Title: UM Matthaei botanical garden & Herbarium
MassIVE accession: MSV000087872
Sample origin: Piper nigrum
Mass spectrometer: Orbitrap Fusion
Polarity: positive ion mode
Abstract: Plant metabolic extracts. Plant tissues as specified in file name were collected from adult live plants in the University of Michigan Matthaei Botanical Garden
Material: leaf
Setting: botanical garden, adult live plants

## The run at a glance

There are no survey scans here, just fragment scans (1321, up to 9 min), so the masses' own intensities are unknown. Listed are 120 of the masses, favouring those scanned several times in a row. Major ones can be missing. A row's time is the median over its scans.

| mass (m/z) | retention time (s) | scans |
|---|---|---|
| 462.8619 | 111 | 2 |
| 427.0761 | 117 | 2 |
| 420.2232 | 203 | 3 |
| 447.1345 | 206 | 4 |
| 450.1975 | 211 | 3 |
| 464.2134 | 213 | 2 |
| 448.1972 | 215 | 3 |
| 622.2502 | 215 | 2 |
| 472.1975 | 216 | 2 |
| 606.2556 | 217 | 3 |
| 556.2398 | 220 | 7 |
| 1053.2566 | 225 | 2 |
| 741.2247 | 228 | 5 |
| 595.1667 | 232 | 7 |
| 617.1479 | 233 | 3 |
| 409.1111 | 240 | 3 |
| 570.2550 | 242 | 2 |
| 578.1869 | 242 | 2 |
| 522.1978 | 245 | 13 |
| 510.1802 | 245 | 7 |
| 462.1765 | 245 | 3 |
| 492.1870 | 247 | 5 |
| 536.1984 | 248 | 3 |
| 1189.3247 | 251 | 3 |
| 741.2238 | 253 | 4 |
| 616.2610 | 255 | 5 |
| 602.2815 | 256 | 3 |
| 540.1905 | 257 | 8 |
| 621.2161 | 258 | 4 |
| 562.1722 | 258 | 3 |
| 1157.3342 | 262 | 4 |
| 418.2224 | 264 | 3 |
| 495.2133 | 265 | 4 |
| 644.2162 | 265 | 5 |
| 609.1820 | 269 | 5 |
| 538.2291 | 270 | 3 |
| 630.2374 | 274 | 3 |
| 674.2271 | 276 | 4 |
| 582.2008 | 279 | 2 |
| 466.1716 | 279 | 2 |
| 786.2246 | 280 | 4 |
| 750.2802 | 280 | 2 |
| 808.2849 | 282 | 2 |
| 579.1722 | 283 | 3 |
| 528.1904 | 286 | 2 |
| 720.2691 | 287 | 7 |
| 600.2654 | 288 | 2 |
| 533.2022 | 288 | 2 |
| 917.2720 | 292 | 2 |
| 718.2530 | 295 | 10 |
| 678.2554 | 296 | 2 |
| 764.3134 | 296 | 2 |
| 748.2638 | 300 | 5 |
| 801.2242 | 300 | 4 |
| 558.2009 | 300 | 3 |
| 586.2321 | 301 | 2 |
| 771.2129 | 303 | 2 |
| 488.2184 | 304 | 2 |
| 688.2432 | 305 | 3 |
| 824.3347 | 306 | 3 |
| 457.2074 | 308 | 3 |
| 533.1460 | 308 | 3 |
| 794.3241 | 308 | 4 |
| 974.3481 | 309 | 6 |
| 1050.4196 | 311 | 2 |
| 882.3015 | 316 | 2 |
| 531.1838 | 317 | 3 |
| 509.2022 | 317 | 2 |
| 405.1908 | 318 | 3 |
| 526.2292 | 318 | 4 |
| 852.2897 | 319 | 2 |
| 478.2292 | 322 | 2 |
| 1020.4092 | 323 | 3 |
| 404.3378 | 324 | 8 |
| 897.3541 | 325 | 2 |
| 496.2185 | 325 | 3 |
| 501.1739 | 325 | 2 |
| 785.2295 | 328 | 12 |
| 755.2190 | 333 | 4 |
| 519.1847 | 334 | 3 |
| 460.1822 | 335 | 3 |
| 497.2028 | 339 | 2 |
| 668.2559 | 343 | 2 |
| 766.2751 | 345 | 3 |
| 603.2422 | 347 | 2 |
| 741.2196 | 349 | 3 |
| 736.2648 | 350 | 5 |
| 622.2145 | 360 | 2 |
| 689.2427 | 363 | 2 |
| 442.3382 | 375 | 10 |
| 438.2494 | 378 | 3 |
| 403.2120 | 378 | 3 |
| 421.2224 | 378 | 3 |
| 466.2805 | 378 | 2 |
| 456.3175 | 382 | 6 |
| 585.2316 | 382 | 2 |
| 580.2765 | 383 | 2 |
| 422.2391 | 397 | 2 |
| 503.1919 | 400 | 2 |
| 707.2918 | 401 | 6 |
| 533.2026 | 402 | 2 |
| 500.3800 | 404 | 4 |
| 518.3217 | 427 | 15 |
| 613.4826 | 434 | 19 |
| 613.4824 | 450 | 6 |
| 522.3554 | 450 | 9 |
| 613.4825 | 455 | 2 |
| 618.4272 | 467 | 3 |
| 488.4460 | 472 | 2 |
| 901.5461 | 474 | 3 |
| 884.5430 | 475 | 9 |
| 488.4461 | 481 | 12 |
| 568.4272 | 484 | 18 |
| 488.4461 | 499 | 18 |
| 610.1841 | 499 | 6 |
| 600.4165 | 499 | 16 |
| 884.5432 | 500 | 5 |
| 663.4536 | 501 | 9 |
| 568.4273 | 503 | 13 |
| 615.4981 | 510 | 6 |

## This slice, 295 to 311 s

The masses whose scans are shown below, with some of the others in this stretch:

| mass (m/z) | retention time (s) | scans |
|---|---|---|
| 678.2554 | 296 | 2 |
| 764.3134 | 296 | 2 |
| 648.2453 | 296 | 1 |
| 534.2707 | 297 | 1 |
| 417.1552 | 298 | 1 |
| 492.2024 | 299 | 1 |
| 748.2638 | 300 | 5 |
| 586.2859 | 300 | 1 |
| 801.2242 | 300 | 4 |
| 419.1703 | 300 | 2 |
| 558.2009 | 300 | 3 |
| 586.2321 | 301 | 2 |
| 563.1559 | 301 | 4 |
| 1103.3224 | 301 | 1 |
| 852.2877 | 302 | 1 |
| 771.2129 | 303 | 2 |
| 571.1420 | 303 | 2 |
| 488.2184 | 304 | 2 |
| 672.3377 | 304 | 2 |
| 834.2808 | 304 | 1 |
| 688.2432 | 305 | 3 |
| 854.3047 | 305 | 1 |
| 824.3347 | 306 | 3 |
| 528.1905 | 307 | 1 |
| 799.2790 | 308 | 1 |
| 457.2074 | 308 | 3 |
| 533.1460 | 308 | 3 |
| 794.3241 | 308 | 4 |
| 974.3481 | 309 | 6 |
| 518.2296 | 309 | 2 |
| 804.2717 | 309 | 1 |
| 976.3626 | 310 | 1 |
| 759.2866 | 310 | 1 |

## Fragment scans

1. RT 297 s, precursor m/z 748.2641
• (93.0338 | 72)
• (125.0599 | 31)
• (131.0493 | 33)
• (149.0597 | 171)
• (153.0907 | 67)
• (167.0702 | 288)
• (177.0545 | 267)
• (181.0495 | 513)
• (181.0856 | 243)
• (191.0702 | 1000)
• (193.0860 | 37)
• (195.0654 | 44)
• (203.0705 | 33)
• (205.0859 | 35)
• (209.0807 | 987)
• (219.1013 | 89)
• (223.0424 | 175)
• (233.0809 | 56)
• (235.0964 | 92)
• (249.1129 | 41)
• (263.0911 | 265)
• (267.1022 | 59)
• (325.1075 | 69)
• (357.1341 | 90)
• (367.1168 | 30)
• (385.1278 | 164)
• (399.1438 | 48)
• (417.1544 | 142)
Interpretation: By mass alone: 93.0338 C6H5O+. Ranked ion formulas (unconfirmed): C32H46NO19+, score 0.31. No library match.

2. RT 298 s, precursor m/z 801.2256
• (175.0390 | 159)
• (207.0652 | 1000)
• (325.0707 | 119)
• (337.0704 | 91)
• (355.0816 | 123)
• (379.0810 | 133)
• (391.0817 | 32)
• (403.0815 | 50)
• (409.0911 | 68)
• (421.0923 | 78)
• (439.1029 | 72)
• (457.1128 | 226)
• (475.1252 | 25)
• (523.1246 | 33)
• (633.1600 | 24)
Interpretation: [M+H]+ of C38H40O19; a weak lead is COc1cc(C=CC(=O)OC2C(c3c(O)c(C4OC(CO)C(O)C(O)C4O)c4oc(-c5ccc(O)cc5)cc(=O)c4c3O)OC(CO)C(O)C2O)cc(OC)c1O or something close to it. Likely class: Flavonoids.
Peaks: 175.0390 C10H7O3+ | 207.0652 C11H11O4+ | 325.0707 C18H13O6+ | 337.0704 C19H13O6+ | 355.0816 C19H15O7+ | 379.0810 C21H15O7+ | 403.0815 C23H15O7+ | 409.0911 C22H17O8+ | 421.0923 C23H17O8+ | 439.1029 C23H19O9+ | 457.1128 C23H21O10+

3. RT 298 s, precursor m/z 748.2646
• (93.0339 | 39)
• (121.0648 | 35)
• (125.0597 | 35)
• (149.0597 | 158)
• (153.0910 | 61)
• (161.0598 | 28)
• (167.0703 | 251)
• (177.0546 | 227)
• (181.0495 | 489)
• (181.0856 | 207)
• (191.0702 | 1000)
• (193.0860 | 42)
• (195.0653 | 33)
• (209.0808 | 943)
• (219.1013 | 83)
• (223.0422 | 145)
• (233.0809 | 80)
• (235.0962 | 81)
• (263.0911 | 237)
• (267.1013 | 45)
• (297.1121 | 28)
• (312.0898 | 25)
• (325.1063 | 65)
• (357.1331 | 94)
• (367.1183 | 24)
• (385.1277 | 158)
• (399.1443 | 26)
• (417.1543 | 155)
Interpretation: Ranked ion formulas (unconfirmed): C32H46NO19+, score 0.40. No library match.

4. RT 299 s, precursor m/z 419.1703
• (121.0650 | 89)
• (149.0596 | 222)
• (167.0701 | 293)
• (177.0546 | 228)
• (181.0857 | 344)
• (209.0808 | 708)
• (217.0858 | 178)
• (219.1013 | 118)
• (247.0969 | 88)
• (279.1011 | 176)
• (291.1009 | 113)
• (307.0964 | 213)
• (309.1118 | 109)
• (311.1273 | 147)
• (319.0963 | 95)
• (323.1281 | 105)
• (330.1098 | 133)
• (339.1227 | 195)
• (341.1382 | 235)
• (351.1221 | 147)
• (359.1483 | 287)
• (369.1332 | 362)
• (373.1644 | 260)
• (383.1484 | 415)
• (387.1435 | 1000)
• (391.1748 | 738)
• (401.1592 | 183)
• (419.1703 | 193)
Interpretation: Ion formula C22H27O8+; adduct and structure open.
Peaks: 121.0650 C8H9O+ | 149.0596 C9H9O2+ | 167.0701 C9H11O3+ | 177.0546 C10H9O3+ | 181.0857 C10H13O3+ | 209.0808 C11H13O4+ | 217.0858 C13H13O3+ | 219.1013 C13H15O3+ | 247.0969 C14H15O4+ | 291.1009 C19H15O3+ | 307.0964 C19H15O4+ | 309.1118 C19H17O4+ | 311.1273 C19H19O4+ | 319.0963 C20H15O4+ | 323.1281 C20H19O4+ | 330.1098 C18H18O6+• | 339.1227 C20H19O5+ | 341.1382 C20H21O5+ | 351.1221 C21H19O5+ | 359.1483 C20H23O6+ | 369.1332 C21H21O6+ | 373.1644 C21H25O6+ | 383.1484 C22H23O6+ | 387.1435 C21H23O7+ | 391.1748 C21H27O7+ | 401.1592 C22H25O7+ | 419.1703 precursor

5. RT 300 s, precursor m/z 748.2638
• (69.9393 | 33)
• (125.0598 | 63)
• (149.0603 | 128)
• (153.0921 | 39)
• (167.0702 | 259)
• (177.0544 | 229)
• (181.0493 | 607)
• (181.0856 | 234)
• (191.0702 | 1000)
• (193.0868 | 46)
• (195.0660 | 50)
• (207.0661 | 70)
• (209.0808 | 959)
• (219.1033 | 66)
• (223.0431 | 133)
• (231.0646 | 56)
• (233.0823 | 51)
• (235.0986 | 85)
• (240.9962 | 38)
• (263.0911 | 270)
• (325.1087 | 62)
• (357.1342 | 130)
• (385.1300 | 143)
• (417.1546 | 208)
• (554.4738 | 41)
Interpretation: Ranked ion formulas (unconfirmed): C32H46NO19+, score 0.28. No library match.

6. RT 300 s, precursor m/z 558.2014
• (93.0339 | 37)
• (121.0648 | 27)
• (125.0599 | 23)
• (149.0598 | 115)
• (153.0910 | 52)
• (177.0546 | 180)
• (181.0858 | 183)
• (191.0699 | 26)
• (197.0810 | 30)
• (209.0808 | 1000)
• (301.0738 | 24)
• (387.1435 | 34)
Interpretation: Likely formula C25H32O11S ([M+NH4]+, ion C25H36NO11S+).
Peaks: 149.0598 C9H9O2+ | 153.0910 C9H13O2+ | 177.0546 C10H9O3+ | 181.0858 C10H13O3+ | 209.0808 C11H13O4+

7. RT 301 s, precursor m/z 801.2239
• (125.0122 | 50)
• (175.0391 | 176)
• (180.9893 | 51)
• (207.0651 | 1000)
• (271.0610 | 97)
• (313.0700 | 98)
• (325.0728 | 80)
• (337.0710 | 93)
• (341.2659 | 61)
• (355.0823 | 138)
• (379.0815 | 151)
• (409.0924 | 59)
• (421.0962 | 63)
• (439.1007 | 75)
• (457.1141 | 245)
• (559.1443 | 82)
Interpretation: [M+H]+ of C38H40O19; a weak lead is COc1cc(C=CC(=O)OC2C(c3c(O)c(C4OC(CO)C(O)C(O)C4O)c4oc(-c5ccc(O)cc5)cc(=O)c4c3O)OC(CO)C(O)C2O)cc(OC)c1O or something close to it. Likely class: Flavonoids.
Peaks: 175.0391 C10H7O3+ | 207.0651 C11H11O4+ | 271.0610 C15H11O5+ | 313.0700 C17H13O6+ | 325.0728 C18H13O6+ | 337.0710 C19H13O6+ | 355.0823 C19H15O7+ | 379.0815 C21H15O7+ | 409.0924 C22H17O8+ | 421.0962 C16H21O13+ | 439.1007 C23H19O9+ | 457.1141 C23H21O10+ | 559.1443 C27H27O13+

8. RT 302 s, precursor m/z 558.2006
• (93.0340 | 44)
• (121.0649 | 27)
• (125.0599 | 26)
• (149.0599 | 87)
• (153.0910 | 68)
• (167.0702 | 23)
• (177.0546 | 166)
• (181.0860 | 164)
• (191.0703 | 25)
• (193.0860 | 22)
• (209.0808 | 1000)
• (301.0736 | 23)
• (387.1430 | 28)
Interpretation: Likely formula C25H32O11S ([M+NH4]+, ion C25H36NO11S+).
Peaks: 93.0340 C6H5O+ | 149.0599 C9H9O2+ | 153.0910 C9H13O2+ | 177.0546 C10H9O3+ | 181.0860 C10H13O3+ | 209.0808 C11H13O4+

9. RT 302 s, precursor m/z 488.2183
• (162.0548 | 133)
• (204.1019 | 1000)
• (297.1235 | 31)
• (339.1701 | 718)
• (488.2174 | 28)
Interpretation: Ion formula probably C28H30N3O5+.
Peaks: 162.0548 C9H8NO2+ | 204.1019 C12H14NO2+ | 339.1701 C20H23N2O3+ | 488.2174 precursor

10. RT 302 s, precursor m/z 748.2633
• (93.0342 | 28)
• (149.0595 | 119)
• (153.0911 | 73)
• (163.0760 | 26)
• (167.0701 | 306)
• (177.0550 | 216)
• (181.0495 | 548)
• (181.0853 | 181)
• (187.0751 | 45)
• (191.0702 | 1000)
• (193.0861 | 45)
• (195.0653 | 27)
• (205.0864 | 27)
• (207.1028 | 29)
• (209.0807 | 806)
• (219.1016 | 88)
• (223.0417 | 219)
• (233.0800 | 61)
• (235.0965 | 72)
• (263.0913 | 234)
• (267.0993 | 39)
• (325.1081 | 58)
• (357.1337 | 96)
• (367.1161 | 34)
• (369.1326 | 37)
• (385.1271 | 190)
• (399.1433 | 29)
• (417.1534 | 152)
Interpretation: Ranked ion formulas (unconfirmed): C25H51NO22P+, score 0.16; C30H47NNaO19+, score 0.11; C32H46NO19+, score 0.10. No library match.

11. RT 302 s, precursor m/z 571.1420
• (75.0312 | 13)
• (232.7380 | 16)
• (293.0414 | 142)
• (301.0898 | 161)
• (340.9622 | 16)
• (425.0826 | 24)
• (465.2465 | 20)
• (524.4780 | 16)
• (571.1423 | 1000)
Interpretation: Ion formula probably C26H28NaO13+. A better scan would help confirm this.
Peaks: 293.0414 C15H10NaO5+ | 301.0898 C11H18NaO8+ | 571.1423 precursor

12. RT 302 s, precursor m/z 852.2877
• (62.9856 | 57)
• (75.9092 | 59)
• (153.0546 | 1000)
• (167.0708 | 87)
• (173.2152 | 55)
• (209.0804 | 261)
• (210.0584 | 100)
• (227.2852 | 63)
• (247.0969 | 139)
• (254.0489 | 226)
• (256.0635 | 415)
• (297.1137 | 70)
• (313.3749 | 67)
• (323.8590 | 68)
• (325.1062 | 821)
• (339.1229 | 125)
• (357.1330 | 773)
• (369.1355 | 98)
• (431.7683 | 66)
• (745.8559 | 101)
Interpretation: Ion formula probably C39H50NO20+. This ion alone may not settle the call.
Peaks: 153.0546 C8H9O3+ | 167.0708 C9H11O3+ | 209.0804 C11H13O4+ | 247.0969 C14H15O4+ | 297.1137 C18H17O4+ | 325.1062 C19H17O5+ | 339.1229 C20H19O5+ | 357.1330 C20H21O6+ | 369.1355 C21H21O6+

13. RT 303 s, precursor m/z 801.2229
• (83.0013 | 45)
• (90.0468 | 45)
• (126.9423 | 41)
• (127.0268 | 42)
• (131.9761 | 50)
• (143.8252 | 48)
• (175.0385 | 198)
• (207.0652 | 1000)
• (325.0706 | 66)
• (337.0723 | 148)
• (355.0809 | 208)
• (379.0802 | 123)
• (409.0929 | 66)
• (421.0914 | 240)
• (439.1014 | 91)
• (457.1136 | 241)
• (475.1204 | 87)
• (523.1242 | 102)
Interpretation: [M+H]+ of C38H40O19; a weak lead is COc1cc(C=CC(=O)OC2C(c3c(O)c(C4OC(CO)C(O)C(O)C4O)c4oc(-c5ccc(O)cc5)cc(=O)c4c3O)OC(CO)C(O)C2O)cc(OC)c1O or something close to it. Likely class: Flavonoids.
Peaks: 175.0385 C10H7O3+ | 207.0652 C11H11O4+ | 325.0706 C18H13O6+ | 337.0723 C19H13O6+ | 355.0809 C19H15O7+ | 379.0802 C21H15O7+ | 409.0929 C22H17O8+ | 421.0914 C23H17O8+ | 439.1014 C23H19O9+ | 457.1136 C23H21O10+ | 523.1242 C27H23O11+

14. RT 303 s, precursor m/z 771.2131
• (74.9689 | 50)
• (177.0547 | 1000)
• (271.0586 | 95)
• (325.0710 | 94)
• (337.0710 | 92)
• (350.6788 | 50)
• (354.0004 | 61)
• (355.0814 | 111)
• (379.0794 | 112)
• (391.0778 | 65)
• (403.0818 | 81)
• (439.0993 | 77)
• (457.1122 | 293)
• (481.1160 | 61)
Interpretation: Ion formula C37H39O18+; adduct and structure open.
Peaks: 177.0547 C10H9O3+ | 325.0710 C18H13O6+ | 337.0710 C19H13O6+ | 355.0814 C19H15O7+ | 403.0818 C23H15O7+ | 457.1122 C23H21O10+ | 481.1160 C25H21O10+

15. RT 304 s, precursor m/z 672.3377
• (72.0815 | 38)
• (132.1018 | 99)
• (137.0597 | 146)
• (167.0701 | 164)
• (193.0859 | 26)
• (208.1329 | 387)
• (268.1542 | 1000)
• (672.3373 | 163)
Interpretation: Ranked ion formulas (unconfirmed): C36H50NO11+, score 0.46. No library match.

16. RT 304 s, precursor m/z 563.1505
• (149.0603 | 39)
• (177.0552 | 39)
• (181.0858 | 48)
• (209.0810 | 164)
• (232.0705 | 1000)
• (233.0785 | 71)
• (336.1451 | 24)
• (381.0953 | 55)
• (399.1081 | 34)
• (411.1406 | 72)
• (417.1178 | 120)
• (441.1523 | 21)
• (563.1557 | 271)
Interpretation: Appears at about the same time as scan 6, and together they fit one molecule, C25H32O11S, as [M+NH4]+ there and [M+Na]+ here. Going by this scan only: Ranked ion formulas (unconfirmed): C25H27N2O13+, score 0.44. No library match.

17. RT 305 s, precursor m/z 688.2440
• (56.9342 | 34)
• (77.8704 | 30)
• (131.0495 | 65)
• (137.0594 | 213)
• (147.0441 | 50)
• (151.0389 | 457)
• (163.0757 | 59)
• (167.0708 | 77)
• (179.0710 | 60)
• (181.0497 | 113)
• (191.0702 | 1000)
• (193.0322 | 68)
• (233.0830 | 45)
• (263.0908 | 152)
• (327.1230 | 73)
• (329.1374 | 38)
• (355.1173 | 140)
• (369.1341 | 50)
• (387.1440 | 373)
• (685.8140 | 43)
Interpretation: Ion formula probably C34H42NO12S+.
Peaks: 131.0495 C9H7O+ | 137.0594 C8H9O2+ | 147.0441 C9H7O2+ | 151.0389 C8H7O3+ | 163.0757 C10H11O2+ | 167.0708 C9H11O3+ | 179.0710 C10H11O3+ | 181.0497 C9H9O4+ | 191.0702 C11H11O3+ | 193.0322 C10H9O2S+ | 263.0908 C14H15O5+ | 327.1230 C19H19O5+ | 369.1341 C21H21O6+ | 387.1440 C21H23O7+

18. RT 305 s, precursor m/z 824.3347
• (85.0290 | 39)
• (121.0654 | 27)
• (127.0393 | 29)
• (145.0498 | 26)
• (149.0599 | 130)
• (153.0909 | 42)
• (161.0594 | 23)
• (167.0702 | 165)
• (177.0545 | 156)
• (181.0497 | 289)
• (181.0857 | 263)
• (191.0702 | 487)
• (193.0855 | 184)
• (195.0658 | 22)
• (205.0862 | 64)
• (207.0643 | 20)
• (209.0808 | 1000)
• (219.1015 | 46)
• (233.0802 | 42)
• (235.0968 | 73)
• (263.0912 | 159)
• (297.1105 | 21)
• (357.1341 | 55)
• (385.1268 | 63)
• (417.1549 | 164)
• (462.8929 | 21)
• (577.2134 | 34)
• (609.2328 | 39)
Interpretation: Likely formula C39H50O18 ([M+NH4]+, ion C39H54NO18+). Likely class: Lignan glycosides.
Peaks: 149.0599 C9H9O2+ | 153.0909 C9H13O2+ | 167.0702 C9H11O3+ | 177.0545 C10H9O3+ | 181.0497 C9H9O4+ | 181.0857 C10H13O3+ | 191.0702 C11H11O3+ | 193.0855 C11H13O3+ | 205.0862 C12H13O3+ | 209.0808 C11H13O4+ | 219.1015 C13H15O3+ | 233.0802 C13H13O4+ | 235.0968 C13H15O4+ | 263.0912 C14H15O5+ | 357.1341 C20H21O6+ | 385.1268 C21H21O7+ | 417.1549 C22H25O8+
Ranked candidates for C39H50O18 [M+NH4]+: COc1cc(C2OCC3C(c4cc(OC)c(OC(CO)C(O)c5cc(OC)c(OC6OC(CO)C(O)C(O)C6O)c(OC)c5)c(OC)c4)OCC23)cc(OC)c1O, p=0.09 | COc1cc(C(O)C(CO)Oc2c(OC)cc(C3OCC4C(c5cc(OC)c(OC6OC(CO)C(O)C(O)C6O)c(OC)c5)OCC34)cc2OC)cc(OC)c1O, p=0.07 | none of these, p=0.84

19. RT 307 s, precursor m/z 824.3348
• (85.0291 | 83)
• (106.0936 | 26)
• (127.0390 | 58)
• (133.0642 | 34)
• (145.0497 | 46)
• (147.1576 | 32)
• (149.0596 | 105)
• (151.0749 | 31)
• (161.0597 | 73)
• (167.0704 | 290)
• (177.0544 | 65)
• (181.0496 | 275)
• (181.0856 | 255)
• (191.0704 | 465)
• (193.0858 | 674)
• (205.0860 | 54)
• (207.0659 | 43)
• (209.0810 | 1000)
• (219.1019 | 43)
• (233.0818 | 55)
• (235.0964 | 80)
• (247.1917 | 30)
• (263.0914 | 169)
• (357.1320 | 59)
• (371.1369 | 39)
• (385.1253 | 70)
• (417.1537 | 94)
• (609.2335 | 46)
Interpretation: Likely formula C39H50O18 ([M+NH4]+, ion C39H54NO18+). Likely class: Lignan glycosides.
Peaks: 85.0291 C4H5O2+ | 127.0390 C6H7O3+ | 145.0497 C6H9O4+ | 149.0596 C9H9O2+ | 161.0597 C10H9O2+ | 167.0704 C9H11O3+ | 177.0544 C10H9O3+ | 181.0496 C9H9O4+ | 181.0856 C10H13O3+ | 191.0704 C11H11O3+ | 193.0858 C11H13O3+ | 205.0860 C12H13O3+ | 207.0659 C11H11O4+ | 209.0810 C11H13O4+ | 219.1019 C13H15O3+ | 233.0818 C13H13O4+ | 235.0964 C13H15O4+ | 263.0914 C14H15O5+ | 357.1320 C20H21O6+ | 417.1537 C22H25O8+
Ranked candidates for C39H50O18 [M+NH4]+: COc1cc(C2OCC3C(c4cc(OC)c(OC(CO)C(O)c5cc(OC)c(OC6OC(CO)C(O)C(O)C6O)c(OC)c5)c(OC)c4)OCC23)cc(OC)c1O, p=0.09 | COc1cc(C(O)C(CO)Oc2c(OC)cc(C3OCC4C(c5cc(OC)c(OC6OC(CO)C(O)C(O)C6O)c(OC)c5)OCC34)cc2OC)cc(OC)c1O, p=0.07 | none of these, p=0.84

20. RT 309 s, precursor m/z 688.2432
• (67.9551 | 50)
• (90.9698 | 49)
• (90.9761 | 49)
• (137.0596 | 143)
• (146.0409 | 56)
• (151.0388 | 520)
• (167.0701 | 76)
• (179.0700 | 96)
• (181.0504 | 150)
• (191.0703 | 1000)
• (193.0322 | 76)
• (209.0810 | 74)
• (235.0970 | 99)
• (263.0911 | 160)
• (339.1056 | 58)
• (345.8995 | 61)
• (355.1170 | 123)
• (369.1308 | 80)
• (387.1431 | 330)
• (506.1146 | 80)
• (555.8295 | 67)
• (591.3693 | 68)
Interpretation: Ion formula probably C34H42NO12S+.
Peaks: 137.0596 C8H9O2+ | 151.0388 C8H7O3+ | 167.0701 C9H11O3+ | 179.0700 C10H11O3+ | 181.0504 C9H9O4+ | 191.0703 C11H11O3+ | 193.0322 C10H9O2S+ | 209.0810 C11H13O4+ | 235.0970 C13H15O4+ | 263.0911 C14H15O5+ | 339.1056 C20H19O3S+ | 369.1308 C25H21OS+ | 506.1146 C23H24NO10S+

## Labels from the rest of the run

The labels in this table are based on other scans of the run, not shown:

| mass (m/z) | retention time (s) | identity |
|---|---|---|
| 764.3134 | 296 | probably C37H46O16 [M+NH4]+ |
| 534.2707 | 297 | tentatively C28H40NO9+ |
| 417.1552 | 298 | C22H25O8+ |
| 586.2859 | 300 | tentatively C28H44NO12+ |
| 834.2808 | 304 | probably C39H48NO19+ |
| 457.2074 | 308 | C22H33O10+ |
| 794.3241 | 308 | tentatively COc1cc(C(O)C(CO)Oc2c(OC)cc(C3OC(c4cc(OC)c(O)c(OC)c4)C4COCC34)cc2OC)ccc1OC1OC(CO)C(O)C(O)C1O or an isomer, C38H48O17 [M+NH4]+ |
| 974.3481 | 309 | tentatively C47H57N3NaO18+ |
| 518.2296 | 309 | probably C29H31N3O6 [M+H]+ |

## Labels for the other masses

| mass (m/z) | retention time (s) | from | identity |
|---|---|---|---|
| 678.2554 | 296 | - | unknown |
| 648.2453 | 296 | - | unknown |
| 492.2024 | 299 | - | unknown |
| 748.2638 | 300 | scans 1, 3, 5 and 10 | unknown |
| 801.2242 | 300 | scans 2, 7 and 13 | tentatively COc1cc(C=CC(=O)OC2C(c3c(O)c(C4OC(CO)C(O)C(O)C4O)c4oc(-c5ccc(O)cc5)cc(=O)c4c3O)OC(CO)C(O)C2O)cc(OC)c1O or an isomer, C38H40O19 [M+H]+ |
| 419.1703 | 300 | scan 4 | C22H27O8+ |
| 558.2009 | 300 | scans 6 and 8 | probably C25H32O11S [M+NH4]+ |
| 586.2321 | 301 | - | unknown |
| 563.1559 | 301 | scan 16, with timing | probably [M+Na]+ of the molecule that gives 558.2009 (C25H32O11S) |
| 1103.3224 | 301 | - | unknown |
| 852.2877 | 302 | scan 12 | tentatively C39H50NO20+ |
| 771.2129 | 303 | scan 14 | C37H39O18+ |
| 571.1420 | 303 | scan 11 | tentatively C26H28NaO13+ |
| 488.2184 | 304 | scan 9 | tentatively C28H30N3O5+ |
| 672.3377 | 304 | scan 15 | unknown |
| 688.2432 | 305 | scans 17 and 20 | tentatively C34H42NO12S+ |
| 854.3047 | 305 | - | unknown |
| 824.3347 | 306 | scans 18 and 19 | probably C39H50O18 [M+NH4]+ |
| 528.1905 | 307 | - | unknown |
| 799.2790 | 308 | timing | probably [M+Na]+ of the molecule that gives 794.3241 (C38H48O17) |
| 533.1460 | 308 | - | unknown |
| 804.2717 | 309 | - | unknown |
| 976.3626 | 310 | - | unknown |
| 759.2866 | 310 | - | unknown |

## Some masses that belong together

- At 300 s, 2 masses probably come from one molecule, C25H32O11S: 558.2009 [M+NH4]+ and 563.1559 [M+Na]+.
- At 308 s, 2 masses probably come from one molecule, tentatively COc1cc(C(O)C(CO)Oc2c(OC)cc(C3OC(c4cc(OC)c(O)c(OC)c4)C4COCC34)cc2OC)ccc1OC1OC(CO)C(O)C(O)C1O or an isomer (C38H48O17): 794.3241 [M+NH4]+ and 799.2790 [M+Na]+.